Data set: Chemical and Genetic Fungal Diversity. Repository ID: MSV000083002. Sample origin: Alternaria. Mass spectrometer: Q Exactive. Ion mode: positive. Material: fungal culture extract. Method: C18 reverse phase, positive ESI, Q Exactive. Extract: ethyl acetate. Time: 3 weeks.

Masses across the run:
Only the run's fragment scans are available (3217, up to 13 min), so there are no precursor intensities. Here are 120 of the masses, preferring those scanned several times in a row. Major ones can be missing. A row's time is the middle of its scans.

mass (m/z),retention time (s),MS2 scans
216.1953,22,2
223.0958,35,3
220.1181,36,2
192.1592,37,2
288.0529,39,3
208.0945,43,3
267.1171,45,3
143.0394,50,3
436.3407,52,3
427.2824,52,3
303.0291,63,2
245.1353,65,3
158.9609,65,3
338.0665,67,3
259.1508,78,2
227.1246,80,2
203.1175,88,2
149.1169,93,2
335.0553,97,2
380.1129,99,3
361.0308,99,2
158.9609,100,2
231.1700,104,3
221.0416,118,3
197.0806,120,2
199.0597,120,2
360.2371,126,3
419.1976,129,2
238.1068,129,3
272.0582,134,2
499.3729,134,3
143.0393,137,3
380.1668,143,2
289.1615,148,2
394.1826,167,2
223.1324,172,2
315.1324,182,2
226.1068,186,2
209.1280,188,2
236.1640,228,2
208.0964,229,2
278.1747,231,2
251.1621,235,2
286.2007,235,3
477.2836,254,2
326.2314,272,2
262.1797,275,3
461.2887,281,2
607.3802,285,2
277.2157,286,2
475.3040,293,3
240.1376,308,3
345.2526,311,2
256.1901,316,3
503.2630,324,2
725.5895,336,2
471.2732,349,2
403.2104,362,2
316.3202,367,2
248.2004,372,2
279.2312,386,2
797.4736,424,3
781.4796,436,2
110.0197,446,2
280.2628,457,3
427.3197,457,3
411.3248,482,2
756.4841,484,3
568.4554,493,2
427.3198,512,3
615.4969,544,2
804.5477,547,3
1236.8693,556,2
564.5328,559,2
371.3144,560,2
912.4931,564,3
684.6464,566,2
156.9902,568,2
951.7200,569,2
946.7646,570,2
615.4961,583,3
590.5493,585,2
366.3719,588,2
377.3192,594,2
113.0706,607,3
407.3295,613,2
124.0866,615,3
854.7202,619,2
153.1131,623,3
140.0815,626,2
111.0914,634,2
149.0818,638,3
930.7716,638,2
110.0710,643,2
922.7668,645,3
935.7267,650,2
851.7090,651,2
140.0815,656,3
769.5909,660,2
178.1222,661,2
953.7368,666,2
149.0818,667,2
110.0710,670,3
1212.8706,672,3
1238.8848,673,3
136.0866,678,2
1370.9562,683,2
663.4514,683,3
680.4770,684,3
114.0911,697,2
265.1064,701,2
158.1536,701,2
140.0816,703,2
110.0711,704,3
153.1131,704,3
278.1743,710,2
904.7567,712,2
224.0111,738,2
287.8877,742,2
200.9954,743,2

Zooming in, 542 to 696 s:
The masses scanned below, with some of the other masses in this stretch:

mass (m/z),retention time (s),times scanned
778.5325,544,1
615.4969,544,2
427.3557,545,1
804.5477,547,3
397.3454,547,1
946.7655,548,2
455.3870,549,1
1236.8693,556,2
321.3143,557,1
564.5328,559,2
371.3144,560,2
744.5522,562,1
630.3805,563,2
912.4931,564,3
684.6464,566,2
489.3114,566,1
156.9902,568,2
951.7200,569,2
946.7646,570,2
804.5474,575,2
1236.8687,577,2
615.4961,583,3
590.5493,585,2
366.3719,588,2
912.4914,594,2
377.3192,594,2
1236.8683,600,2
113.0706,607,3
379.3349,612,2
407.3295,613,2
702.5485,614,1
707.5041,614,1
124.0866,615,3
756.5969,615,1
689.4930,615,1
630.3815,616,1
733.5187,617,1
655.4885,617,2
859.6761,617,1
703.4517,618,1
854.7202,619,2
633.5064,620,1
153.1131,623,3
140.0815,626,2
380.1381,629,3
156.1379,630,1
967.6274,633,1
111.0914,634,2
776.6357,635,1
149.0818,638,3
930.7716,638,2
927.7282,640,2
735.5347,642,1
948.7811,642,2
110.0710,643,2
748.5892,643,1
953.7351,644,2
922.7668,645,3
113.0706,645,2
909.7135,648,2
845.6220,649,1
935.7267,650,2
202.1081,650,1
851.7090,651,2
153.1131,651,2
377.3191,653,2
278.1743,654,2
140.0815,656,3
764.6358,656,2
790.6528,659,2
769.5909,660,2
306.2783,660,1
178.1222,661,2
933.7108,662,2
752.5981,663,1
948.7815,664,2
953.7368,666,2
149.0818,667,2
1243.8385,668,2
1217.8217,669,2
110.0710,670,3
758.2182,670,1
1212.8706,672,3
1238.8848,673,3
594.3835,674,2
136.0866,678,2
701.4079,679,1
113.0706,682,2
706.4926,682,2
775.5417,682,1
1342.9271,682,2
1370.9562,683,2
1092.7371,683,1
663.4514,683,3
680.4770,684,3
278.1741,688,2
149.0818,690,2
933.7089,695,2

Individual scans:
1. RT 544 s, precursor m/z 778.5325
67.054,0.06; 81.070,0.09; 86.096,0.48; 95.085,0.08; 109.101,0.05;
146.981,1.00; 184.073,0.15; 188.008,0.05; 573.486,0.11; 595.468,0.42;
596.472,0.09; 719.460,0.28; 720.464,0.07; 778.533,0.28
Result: Likely formula C42H78NO8P ([M+Na]+, ion C42H78NNaO8P+). Estimated probability 0.92. Likely class: Glycerophospholipids.
Assigned peaks:
778.533 C42H78NNaO8P+ precursor
719.460 C39H69NaO8P+
573.486 C37H65O4+
188.008 C4H8NNaO4P+
146.981 C2H5NaO4P+
109.101 C8H13+
95.085 C7H11+
86.096 C5H12N+
81.070 C6H9+
67.054 C5H7+

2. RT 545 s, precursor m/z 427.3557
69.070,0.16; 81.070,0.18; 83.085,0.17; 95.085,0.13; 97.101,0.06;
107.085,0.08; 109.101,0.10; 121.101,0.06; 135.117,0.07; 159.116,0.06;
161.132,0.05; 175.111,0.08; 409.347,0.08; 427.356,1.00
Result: Likely formula C29H46O2 ([M+H]+, ion C29H47O2+). Estimated probability 0.90. Likely class: Steroids and steroid derivatives.
Assigned peaks:
427.356 C29H47O2+ precursor
409.347 C29H45O+
175.111 C12H15O+
161.132 C12H17+
159.116 C12H15+
135.117 C10H15+
109.101 C8H13+
107.085 C8H11+
97.101 C7H13+
95.085 C7H11+
83.085 C6H11+
81.070 C6H9+
69.070 C5H9+

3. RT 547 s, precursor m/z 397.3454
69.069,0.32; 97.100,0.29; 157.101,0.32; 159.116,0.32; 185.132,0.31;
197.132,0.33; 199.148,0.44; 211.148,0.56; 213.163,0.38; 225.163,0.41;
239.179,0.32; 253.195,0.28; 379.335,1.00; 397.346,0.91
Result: The ion is C28H45O+. Estimated probability 1.00. Likely class: Steroids and steroid derivatives.
Assigned peaks:
397.346 C28H45O+ precursor
379.335 C28H43+
253.195 C19H25+
239.179 C18H23+
225.163 C17H21+
213.163 C16H21+
211.148 C16H19+
199.148 C15H19+
197.132 C15H17+
185.132 C14H17+
159.116 C12H15+
157.101 C12H13+

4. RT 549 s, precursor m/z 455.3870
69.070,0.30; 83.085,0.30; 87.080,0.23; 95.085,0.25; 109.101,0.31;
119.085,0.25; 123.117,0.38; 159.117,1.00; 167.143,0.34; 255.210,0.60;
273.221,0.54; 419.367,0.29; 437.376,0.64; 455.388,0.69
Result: The ion is C31H51O2+. Estimated probability 1.00.
Assigned peaks:
455.388 C31H51O2+ precursor
437.376 C31H49O+
419.367 C31H47+
273.221 C19H29O+
255.210 C19H27+
167.143 C11H19O+
159.117 C12H15+
123.117 C9H15+
119.085 C9H11+
109.101 C8H13+
95.085 C7H11+
87.080 C5H11O+
83.085 C6H11+
69.070 C5H9+

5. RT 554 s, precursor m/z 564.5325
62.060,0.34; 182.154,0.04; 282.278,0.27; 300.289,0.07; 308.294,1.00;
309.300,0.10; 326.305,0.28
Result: Likely formula C36H69NO3 ([M+H]+, ion C36H70NO3+). Estimated probability 0.92. Likely class: Fatty Acyls.
Ranked candidates for C36H69NO3 [M+H]+:
N-hexadecanoyl-N-(2-hydroxyethyl)octadec-9-enamide, CCCCCCCCC=CCCCCCCCC(=O)N(CCO)C(=O)CCCCCCCCCCCCCCC: 19%
CCCCCCCCC=CCCCCCCCC(=O)NCCOC(=O)CCCCCCCCCCCCCCC (in silico): 10%
CCCCCCCCC=CCCCCCCCC(=O)OCCNC(=O)CCCCCCCCCCCCCCC (in silico): 7%
none of these: 64%
Assigned peaks:
326.305 C20H40NO2+
308.294 C20H38NO+
300.289 C18H38NO2+
282.278 C18H36NO+
182.154 C11H20NO+
62.060 C2H8NO+

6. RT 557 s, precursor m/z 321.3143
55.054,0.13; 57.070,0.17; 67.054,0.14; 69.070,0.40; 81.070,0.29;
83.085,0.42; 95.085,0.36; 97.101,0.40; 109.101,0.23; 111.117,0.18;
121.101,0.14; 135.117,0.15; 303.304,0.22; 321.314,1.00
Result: The ion is C22H41O+. Estimated probability 1.00. Likely class: Fatty Acyls.
Assigned peaks:
321.314 C22H41O+ precursor
303.304 C22H39+
135.117 C10H15+
111.117 C8H15+
109.101 C8H13+
97.101 C7H13+
95.085 C7H11+
83.085 C6H11+
81.070 C6H9+
69.070 C5H9+
67.054 C5H7+
57.070 C4H9+
55.054 C4H7+

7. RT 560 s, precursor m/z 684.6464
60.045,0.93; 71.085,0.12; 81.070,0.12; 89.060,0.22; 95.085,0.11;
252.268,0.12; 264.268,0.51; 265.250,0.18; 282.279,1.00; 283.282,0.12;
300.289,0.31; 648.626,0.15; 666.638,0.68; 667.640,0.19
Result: The ion is C42H86NO5+. Estimated probability 1.00. Likely class: Sphingolipids.
Assigned peaks:
666.638 C42H84NO4+
648.626 C42H82NO3+
300.289 C18H38NO2+
282.279 C18H36NO+
264.268 C18H34N+
252.268 C17H34N+
95.085 C7H11+
81.070 C6H9+
71.085 C5H11+
60.045 C2H6NO+

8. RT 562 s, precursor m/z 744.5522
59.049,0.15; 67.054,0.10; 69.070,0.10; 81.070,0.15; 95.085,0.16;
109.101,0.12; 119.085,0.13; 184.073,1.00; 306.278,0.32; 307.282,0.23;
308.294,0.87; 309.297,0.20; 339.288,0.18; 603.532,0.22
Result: The ion is C41H79NO8P+. Estimated probability 0.99. Likely class: Glycerophospholipids.
Assigned peaks:
603.532 C39H71O4+
339.288 C21H39O3+
308.294 C20H38NO+
306.278 C20H36NO+
184.073 C5H15NO4P+
119.085 C9H11+
109.101 C8H13+
95.085 C7H11+
81.070 C6H9+
69.070 C5H9+
67.054 C5H7+
59.049 C3H7O+

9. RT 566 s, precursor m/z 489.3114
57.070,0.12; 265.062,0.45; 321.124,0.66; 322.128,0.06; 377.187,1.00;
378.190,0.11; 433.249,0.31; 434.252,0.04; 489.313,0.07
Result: Likely formula C29H45O4P ([M+H]+, ion C29H46O4P+). Estimated probability 0.96. Likely class: Organic phosphoric acids and derivatives.
Assigned peaks:
489.313 C29H46O4P+ precursor
433.249 C25H38O4P+
377.187 C21H30O4P+
321.124 C17H22O4P+
265.062 C13H14O4P+
57.070 C4H9+

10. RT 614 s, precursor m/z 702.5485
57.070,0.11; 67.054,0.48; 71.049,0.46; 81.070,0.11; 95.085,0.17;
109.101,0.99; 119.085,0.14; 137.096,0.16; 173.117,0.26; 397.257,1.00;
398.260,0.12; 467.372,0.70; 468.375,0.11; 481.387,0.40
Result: Likely formula C39H72O9 ([M+NH4]+, ion C39H76NO9+). Estimated probability 0.93.
Assigned peaks:
481.387 C29H53O5+
467.372 C28H51O5+
173.117 C9H17O3+
137.096 C9H13O+
119.085 C9H11+
109.101 C8H13+
95.085 C7H11+
81.070 C6H9+
71.049 C4H7O+
67.054 C5H7+
57.070 C4H9+

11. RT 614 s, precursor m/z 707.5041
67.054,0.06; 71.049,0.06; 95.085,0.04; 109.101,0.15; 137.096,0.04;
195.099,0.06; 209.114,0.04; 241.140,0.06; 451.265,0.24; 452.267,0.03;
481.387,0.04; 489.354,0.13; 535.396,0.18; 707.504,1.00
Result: Appears at about the same time as scan 10, and the two masses fit one molecule, C39H72O9, as [M+NH4]+ there and [M+Na]+ here. That would make the ion C39H72NaO9+.
Assigned peaks:
707.504 C39H72NaO9+ precursor
535.396 C30H56NaO6+
489.354 C28H50NaO5+
481.387 C29H53O5+
451.265 C23H40NaO7+
241.140 C11H22NaO4+
209.114 C10H18NaO3+
195.099 C9H16NaO3+
137.096 C9H13O+
109.101 C8H13+
95.085 C7H11+
71.049 C4H7O+
67.054 C5H7+

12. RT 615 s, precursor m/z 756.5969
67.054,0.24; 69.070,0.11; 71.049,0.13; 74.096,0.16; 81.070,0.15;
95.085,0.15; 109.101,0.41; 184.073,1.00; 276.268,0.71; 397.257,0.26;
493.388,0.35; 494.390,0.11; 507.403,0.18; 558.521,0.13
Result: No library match. No confident formula. Low-mass fragments fit 109.101 C8H13+, 95.085 C7H11+, 81.070 C6H9+, 74.096 C4H12N+, 71.049 C4H7O+, 69.070 C5H9+, 67.054 C5H7+.

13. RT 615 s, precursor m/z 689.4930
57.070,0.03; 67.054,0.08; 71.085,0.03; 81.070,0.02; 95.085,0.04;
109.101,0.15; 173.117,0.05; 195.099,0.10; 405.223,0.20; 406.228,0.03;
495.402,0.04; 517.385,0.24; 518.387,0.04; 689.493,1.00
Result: Ion formula probably C39H70NaO8+.
Assigned peaks:
689.493 C39H70NaO8+ precursor
517.385 C30H54NaO5+
405.223 C21H34NaO6+
195.099 C9H16NaO3+
173.117 C9H17O3+
109.101 C8H13+
95.085 C7H11+
81.070 C6H9+
71.085 C5H11+
67.054 C5H7+
57.070 C4H9+

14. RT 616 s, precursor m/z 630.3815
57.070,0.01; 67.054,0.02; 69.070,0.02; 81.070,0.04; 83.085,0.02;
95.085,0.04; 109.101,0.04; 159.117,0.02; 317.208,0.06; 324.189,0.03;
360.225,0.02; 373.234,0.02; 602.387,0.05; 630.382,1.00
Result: Likely formula C31H53N5O7 ([M+Na]+, ion C31H53N5NaO7+). Estimated probability 0.92. Likely class: Peptidomimetics. This scan alone may not settle the call.
Assigned peaks:
630.382 C31H53N5NaO7+ precursor
602.387 C30H53N5NaO6+
360.225 C18H31N3NaO3+
324.189 C14H27N3NaO4+
317.208 C18H30NaO3+
159.117 C12H15+
109.101 C8H13+
95.085 C7H11+
83.085 C6H11+
81.070 C6H9+
69.070 C5H9+
67.054 C5H7+
57.070 C4H9+

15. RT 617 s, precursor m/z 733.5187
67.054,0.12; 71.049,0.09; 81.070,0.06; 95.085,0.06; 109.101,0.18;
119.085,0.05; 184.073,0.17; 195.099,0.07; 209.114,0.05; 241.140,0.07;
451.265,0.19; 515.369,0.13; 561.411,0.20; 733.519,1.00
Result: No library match. No confident formula. Low-mass fragments fit 119.085 C9H11+, 109.101 C8H13+, 95.085 C7H11+, 81.070 C6H9+, 71.049 C4H7O+, 67.054 C5H7+.

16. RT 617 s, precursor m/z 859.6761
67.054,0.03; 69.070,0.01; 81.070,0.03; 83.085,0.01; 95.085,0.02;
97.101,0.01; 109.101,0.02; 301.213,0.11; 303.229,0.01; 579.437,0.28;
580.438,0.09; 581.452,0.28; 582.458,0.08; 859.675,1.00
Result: Ion formula probably C54H92NaO6+. Estimated probability 0.61.
Assigned peaks:
859.675 C54H92NaO6+ precursor
581.452 C36H62NaO4+
579.437 C36H60NaO4+
303.229 C18H32NaO2+
301.213 C18H30NaO2+
109.101 C8H13+
97.101 C7H13+
95.085 C7H11+
83.085 C6H11+
81.070 C6H9+
69.070 C5H9+
67.054 C5H7+

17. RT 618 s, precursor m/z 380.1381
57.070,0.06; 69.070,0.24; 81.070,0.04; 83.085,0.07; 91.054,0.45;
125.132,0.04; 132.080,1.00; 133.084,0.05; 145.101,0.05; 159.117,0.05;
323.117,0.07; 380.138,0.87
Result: [M+H]+ of C24H17N3O2; best candidate, uncertain: Benzomalvin B, CN1C(=O)c2ccccc2-n2c(nc3ccccc3c2=O)C1=Cc1ccccc1. Estimated probability 0.69. Likely class: Pyrimidodiazepines.
Ranked candidates for C24H17N3O2 [M+H]+:
Benzomalvin B, CN1C(=O)c2ccccc2-n2c(nc3ccccc3c2=O)C1=Cc1ccccc1: 69%
none of these: 31%
Assigned peaks:
380.138 C24H18N3O2+ precursor
323.117 C22H15N2O+
132.080 C9H10N+
91.054 C7H7+
81.070 C6H9+

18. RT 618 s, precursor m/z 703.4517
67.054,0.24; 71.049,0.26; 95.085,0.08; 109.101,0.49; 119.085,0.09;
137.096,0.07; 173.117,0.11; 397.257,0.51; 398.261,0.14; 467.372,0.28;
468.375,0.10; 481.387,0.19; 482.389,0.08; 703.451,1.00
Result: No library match. Candidate ion formulas, none certain: C39H63N2O9+, score 0.25. Low-mass fragments fit 173.117 C9H17O3+, 137.096 C9H13O+, 119.085 C9H11+, 109.101 C8H13+, 95.085 C7H11+, 71.049 C4H7O+, 67.054 C5H7+.

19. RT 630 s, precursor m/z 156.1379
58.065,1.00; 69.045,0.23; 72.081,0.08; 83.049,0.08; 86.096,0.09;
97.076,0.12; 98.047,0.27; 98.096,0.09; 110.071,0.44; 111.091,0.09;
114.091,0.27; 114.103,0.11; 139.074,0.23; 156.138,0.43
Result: [M+H]+ of C9H17NO; best candidate, uncertain: Triacetonamine, CC1(C)CC(=O)CC(C)(C)N1. Estimated probability 0.58.
Ranked candidates for C9H17NO [M+H]+:
Triacetonamine, CC1(C)CC(=O)CC(C)(C)N1: 58%
none of these: 42%
Assigned peaks:
156.138 C9H18NO+ precursor
114.091 C6H12NO+
98.096 C6H12N+
86.096 C5H12N+
83.049 C5H7O+
72.081 C4H10N+
58.065 C3H8N+

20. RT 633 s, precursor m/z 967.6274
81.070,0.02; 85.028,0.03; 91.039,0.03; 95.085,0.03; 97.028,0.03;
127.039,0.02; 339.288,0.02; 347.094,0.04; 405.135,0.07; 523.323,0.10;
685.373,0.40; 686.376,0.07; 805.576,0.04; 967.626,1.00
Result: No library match. No confident formula. Neutral losses: C6H10O5 to 805.576. Low-mass fragments fit 97.028 C5H5O2+, 95.085 C7H11+, 91.039 C3H7O3+, 85.028 C4H5O2+, 81.070 C6H9+.

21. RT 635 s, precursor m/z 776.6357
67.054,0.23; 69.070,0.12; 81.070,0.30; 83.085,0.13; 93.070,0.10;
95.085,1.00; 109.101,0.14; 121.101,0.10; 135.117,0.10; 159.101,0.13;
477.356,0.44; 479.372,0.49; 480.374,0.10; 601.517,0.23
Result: Ion formula probably C47H86NO7+.
Assigned peaks:
601.517 C39H69O4+
479.372 C29H51O5+
477.356 C29H49O5+
159.101 C8H15O3+
135.117 C10H15+
109.101 C8H13+
95.085 C7H11+
93.070 C7H9+
83.085 C6H11+
81.070 C6H9+
69.070 C5H9+
67.054 C5H7+

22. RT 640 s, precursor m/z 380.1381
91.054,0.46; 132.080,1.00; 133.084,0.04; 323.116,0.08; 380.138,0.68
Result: [M+H]+ of C24H17N3O2, probably Benzomalvin B, CN1C(=O)c2ccccc2-n2c(nc3ccccc3c2=O)C1=Cc1ccccc1. Estimated probability 0.73. Likely class: Pyrimidodiazepines.
Ranked candidates for C24H17N3O2 [M+H]+:
Benzomalvin B, CN1C(=O)c2ccccc2-n2c(nc3ccccc3c2=O)C1=Cc1ccccc1: 73%
none of these: 27%
Assigned peaks:
380.138 C24H18N3O2+ precursor
323.116 C22H15N2O+
132.080 C9H10N+
91.054 C7H7+ benzyl/tropylium

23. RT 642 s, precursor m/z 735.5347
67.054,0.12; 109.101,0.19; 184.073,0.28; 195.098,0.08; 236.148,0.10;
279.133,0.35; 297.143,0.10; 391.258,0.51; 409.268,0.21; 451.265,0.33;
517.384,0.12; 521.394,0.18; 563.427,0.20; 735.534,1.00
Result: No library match. No confident formula. Low-mass fragments fit 109.101 C8H13+, 67.054 C5H7+.

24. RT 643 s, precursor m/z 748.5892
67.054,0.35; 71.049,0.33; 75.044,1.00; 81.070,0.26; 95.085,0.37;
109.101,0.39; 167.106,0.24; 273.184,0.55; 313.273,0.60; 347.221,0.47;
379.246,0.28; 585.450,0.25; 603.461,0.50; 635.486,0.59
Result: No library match. No confident formula. Low-mass fragments fit 109.101 C8H13+, 95.085 C7H11+, 81.070 C6H9+, 75.044 C3H7O2+, 71.049 C4H7O+, 67.054 C5H7+.

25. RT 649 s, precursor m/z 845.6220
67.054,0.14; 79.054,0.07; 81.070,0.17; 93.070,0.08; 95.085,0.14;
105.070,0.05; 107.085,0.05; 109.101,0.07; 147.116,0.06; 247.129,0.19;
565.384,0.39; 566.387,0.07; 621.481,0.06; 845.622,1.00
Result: Likely formula C52H86O7 ([M+Na]+, ion C52H86NaO7+). Estimated probability 0.75.
Assigned peaks:
845.622 C52H86NaO7+ precursor
565.384 C34H54NaO5+
247.129 C13H20NaO3+
147.116 C11H15+
109.101 C8H13+
107.085 C8H11+
105.070 C8H9+
95.085 C7H11+
93.070 C7H9+
81.070 C6H9+
79.054 C6H7+
67.054 C5H7+

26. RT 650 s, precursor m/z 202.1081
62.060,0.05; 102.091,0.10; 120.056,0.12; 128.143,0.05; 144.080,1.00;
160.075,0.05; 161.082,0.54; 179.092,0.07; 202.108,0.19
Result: The ion is C10H12N5+.

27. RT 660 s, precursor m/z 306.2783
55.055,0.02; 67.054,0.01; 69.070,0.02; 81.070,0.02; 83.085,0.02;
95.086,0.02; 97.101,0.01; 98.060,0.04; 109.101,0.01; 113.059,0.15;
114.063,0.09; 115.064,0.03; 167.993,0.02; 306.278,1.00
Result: The ion is C20H36NO+. Another ion of the same compound would help confirm this.

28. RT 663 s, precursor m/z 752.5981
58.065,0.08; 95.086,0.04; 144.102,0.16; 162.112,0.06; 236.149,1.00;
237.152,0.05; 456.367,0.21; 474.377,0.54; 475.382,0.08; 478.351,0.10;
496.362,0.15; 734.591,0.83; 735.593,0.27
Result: Ion formula probably C44H82NO8+. Estimated probability 0.73.
Assigned peaks:
734.591 C44H80NO7+
496.362 C28H50NO6+
478.351 C28H48NO5+
474.377 C26H52NO6+
456.367 C26H50NO5+
236.149 C10H22NO5+
162.112 C7H16NO3+
144.102 C7H14NO2+
95.086 C7H11+
58.065 C3H8N+

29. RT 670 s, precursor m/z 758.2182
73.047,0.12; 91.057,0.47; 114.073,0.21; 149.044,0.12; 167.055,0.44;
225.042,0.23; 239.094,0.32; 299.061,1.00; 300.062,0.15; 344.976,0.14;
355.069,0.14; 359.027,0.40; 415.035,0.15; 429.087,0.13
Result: Reads as siloxane background ion. Estimated probability 0.95.

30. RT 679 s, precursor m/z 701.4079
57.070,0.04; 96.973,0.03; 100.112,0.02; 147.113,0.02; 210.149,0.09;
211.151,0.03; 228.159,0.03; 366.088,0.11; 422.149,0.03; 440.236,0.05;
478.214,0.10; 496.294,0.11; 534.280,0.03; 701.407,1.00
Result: Ion formula probably C42H63KO4P+. Another ion of the same compound would help confirm this.

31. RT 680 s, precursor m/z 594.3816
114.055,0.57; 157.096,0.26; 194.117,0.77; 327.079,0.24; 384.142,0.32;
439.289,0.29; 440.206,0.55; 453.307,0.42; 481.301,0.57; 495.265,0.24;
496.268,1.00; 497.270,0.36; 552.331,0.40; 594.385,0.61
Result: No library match. No confident formula. Low-mass fragments fit 157.096 C7H13N2O2+, 114.055 C5H8NO2+.

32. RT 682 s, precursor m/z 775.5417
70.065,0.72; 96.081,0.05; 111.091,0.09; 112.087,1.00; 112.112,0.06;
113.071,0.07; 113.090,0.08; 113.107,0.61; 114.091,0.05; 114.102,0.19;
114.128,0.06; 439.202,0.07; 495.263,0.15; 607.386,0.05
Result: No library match. No confident formula. Low-mass fragments fit 114.128 C7H16N+, 114.102 C5H12N3+, 114.091 C6H12NO+, 113.107 C6H13N2+, 113.071 C5H9N2O+, 112.112 C7H14N+, 112.087 C5H10N3+, 111.091 C6H11N2+, 96.081 C6H10N+, 70.065 C4H8N+. Commonly read as 70.065 (proline immonium), though other structures fit.

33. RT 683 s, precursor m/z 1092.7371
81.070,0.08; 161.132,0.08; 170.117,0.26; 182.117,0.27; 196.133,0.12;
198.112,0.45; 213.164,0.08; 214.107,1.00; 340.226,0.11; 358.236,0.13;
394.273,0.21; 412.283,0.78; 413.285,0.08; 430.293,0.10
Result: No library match. No confident formula. Low-mass fragments fit 170.117 C9H16NO2+, 161.132 C12H17+, 81.070 C6H9+.

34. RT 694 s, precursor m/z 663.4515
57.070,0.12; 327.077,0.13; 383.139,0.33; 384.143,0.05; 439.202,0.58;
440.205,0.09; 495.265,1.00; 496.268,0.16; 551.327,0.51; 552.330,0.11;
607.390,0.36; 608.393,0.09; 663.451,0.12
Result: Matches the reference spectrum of Tris(2,4-di-tert-butylphenyl)phosphate. Formula C42H63O4P, ion [M+H]+, structure C(C)(C)(C)c1ccc(OP(=O)(Oc2ccc(C(C)(C)C)cc2C(C)(C)C)Oc2ccc(C(C)(C)C)cc2C(C)(C)C)c(C(C)(C)C)c1. (Organic phosphoric acids and derivatives).
Assigned peaks:
663.451 C42H64O4P+ precursor
607.390 C38H56O4P+
551.327 C34H48O4P+
495.265 C30H40O4P+
439.202 C26H32O4P+
383.139 C22H24O4P+
327.077 C18H16O4P+

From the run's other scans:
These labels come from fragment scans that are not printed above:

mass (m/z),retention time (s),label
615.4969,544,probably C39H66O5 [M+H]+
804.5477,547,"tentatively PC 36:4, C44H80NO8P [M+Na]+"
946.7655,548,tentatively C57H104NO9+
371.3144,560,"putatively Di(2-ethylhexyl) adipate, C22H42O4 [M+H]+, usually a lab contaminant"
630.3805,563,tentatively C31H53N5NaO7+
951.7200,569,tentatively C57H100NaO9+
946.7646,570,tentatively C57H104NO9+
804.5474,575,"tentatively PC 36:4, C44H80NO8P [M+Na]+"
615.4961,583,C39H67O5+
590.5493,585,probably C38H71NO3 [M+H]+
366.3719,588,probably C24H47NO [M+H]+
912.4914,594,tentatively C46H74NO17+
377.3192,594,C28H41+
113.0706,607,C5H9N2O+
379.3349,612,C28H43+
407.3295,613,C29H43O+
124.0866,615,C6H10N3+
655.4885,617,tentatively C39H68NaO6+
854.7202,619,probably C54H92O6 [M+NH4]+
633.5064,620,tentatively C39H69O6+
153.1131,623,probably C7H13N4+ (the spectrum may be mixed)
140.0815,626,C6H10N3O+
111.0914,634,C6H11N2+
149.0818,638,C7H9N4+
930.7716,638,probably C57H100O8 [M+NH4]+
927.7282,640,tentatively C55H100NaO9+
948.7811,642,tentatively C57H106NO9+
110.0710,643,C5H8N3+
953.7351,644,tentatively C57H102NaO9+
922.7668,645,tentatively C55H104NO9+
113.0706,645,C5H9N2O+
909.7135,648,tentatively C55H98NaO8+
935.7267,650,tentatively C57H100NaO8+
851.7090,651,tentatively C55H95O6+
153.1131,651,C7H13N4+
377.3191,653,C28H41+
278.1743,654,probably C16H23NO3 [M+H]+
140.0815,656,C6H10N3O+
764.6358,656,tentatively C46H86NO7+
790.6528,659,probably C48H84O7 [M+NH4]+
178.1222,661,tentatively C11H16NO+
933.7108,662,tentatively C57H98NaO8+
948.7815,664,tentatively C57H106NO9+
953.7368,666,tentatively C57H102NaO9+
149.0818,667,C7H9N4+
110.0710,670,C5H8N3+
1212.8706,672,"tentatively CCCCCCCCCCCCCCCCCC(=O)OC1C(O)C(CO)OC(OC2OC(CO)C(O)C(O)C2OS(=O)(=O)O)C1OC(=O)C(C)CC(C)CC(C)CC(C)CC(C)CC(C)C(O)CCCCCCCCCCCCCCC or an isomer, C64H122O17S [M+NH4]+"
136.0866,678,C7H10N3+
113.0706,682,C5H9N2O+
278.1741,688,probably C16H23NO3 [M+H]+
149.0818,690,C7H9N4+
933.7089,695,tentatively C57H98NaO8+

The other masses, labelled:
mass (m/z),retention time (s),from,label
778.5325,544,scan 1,probably C42H78NO8P [M+Na]+
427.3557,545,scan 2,probably C29H46O2 [M+H]+
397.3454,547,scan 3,C28H45O+
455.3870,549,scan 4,C31H51O2+
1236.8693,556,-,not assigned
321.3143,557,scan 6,C22H41O+
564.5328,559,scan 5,probably C36H69NO3 [M+H]+
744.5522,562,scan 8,C41H79NO8P+
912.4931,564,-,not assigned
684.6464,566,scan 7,C42H86NO5+
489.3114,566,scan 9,probably C29H45O4P [M+H]+
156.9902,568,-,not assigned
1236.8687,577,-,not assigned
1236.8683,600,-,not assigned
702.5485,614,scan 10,probably C39H72O9 [M+NH4]+
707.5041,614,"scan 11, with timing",probably [M+Na]+ of the molecule that gives 702.5485 (C39H72O9)
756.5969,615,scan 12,not assigned
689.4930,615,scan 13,tentatively C39H70NaO8+
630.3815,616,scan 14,probably C31H53N5O7 [M+Na]+
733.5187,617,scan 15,not assigned
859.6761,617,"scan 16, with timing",probably [M+Na]+ of the molecule that gives 854.7202 (C54H92O6)
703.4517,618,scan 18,not assigned
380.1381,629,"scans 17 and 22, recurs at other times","likely Benzomalvin B, C24H17N3O2 [M+H]+ (perhaps background, or a peak's tail)"
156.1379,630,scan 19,"tentatively Triacetonamine, C9H17NO [M+H]+, usually a lab contaminant"
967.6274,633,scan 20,not assigned
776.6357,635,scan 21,tentatively C47H86NO7+
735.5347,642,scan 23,not assigned
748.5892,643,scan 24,not assigned
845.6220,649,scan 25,probably C52H86O7 [M+Na]+
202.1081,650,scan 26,probably C10H12N5+
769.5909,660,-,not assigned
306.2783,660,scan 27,probably C20H36NO+
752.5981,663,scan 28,tentatively C44H82NO8+
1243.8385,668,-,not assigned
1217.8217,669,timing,probably [M+Na]+ of the molecule that gives 1212.8706 (C64H122O17S)
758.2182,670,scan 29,probably a siloxane background ion
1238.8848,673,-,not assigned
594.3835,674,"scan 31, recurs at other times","not assigned (perhaps background, or a peak's tail)"
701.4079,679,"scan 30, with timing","probably [M+K]+ of the molecule that gives 663.4514 (putatively Tris(2,4-di-tert-butylphenyl)phosphate), usually a lab contaminant"
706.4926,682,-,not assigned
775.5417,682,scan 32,not assigned
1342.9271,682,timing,"probably [2M+NH4]+ of the molecule that gives 663.4514 (putatively Tris(2,4-di-tert-butylphenyl)phosphate), usually a lab contaminant"
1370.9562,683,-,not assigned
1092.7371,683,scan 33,not assigned
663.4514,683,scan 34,"putatively Tris(2,4-di-tert-butylphenyl)phosphate, C42H63O4P [M+H]+, usually a lab contaminant"
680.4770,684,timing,"probably [M+NH4]+ of the molecule that gives 663.4514 (putatively Tris(2,4-di-tert-butylphenyl)phosphate), usually a lab contaminant"

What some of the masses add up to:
- At 614 s, 2 masses probably come from one molecule, C39H72O9: 702.5485 [M+NH4]+ and 707.5041 [M+Na]+.
- At 619 s, 2 masses probably come from one molecule, C54H92O6: 854.7202 [M+NH4]+ and 859.6761 [M+Na]+.
- At 672 s, 2 masses probably come from one molecule, tentatively CCCCCCCCCCCCCCCCCC(=O)OC1C(O)C(CO)OC(OC2OC(CO)C(O)C(O)C2OS(=O)(=O)O)C1OC(=O)C(C)CC(C)CC(C)CC(C)CC(C)CC(C)C(O)CCCCCCCCCCCCCCC or an isomer (C64H122O17S): 1212.8706 [M+NH4]+ and 1217.8217 [M+Na]+.
- At 683 s, 4 masses probably come from one molecule, putatively Tris(2,4-di-tert-butylphenyl)phosphate (C42H63O4P), usually a lab contaminant: 663.4514 [M+H]+, 680.4770 [M+NH4]+, 701.4079 [M+K]+ and 1342.9271 [2M+NH4]+.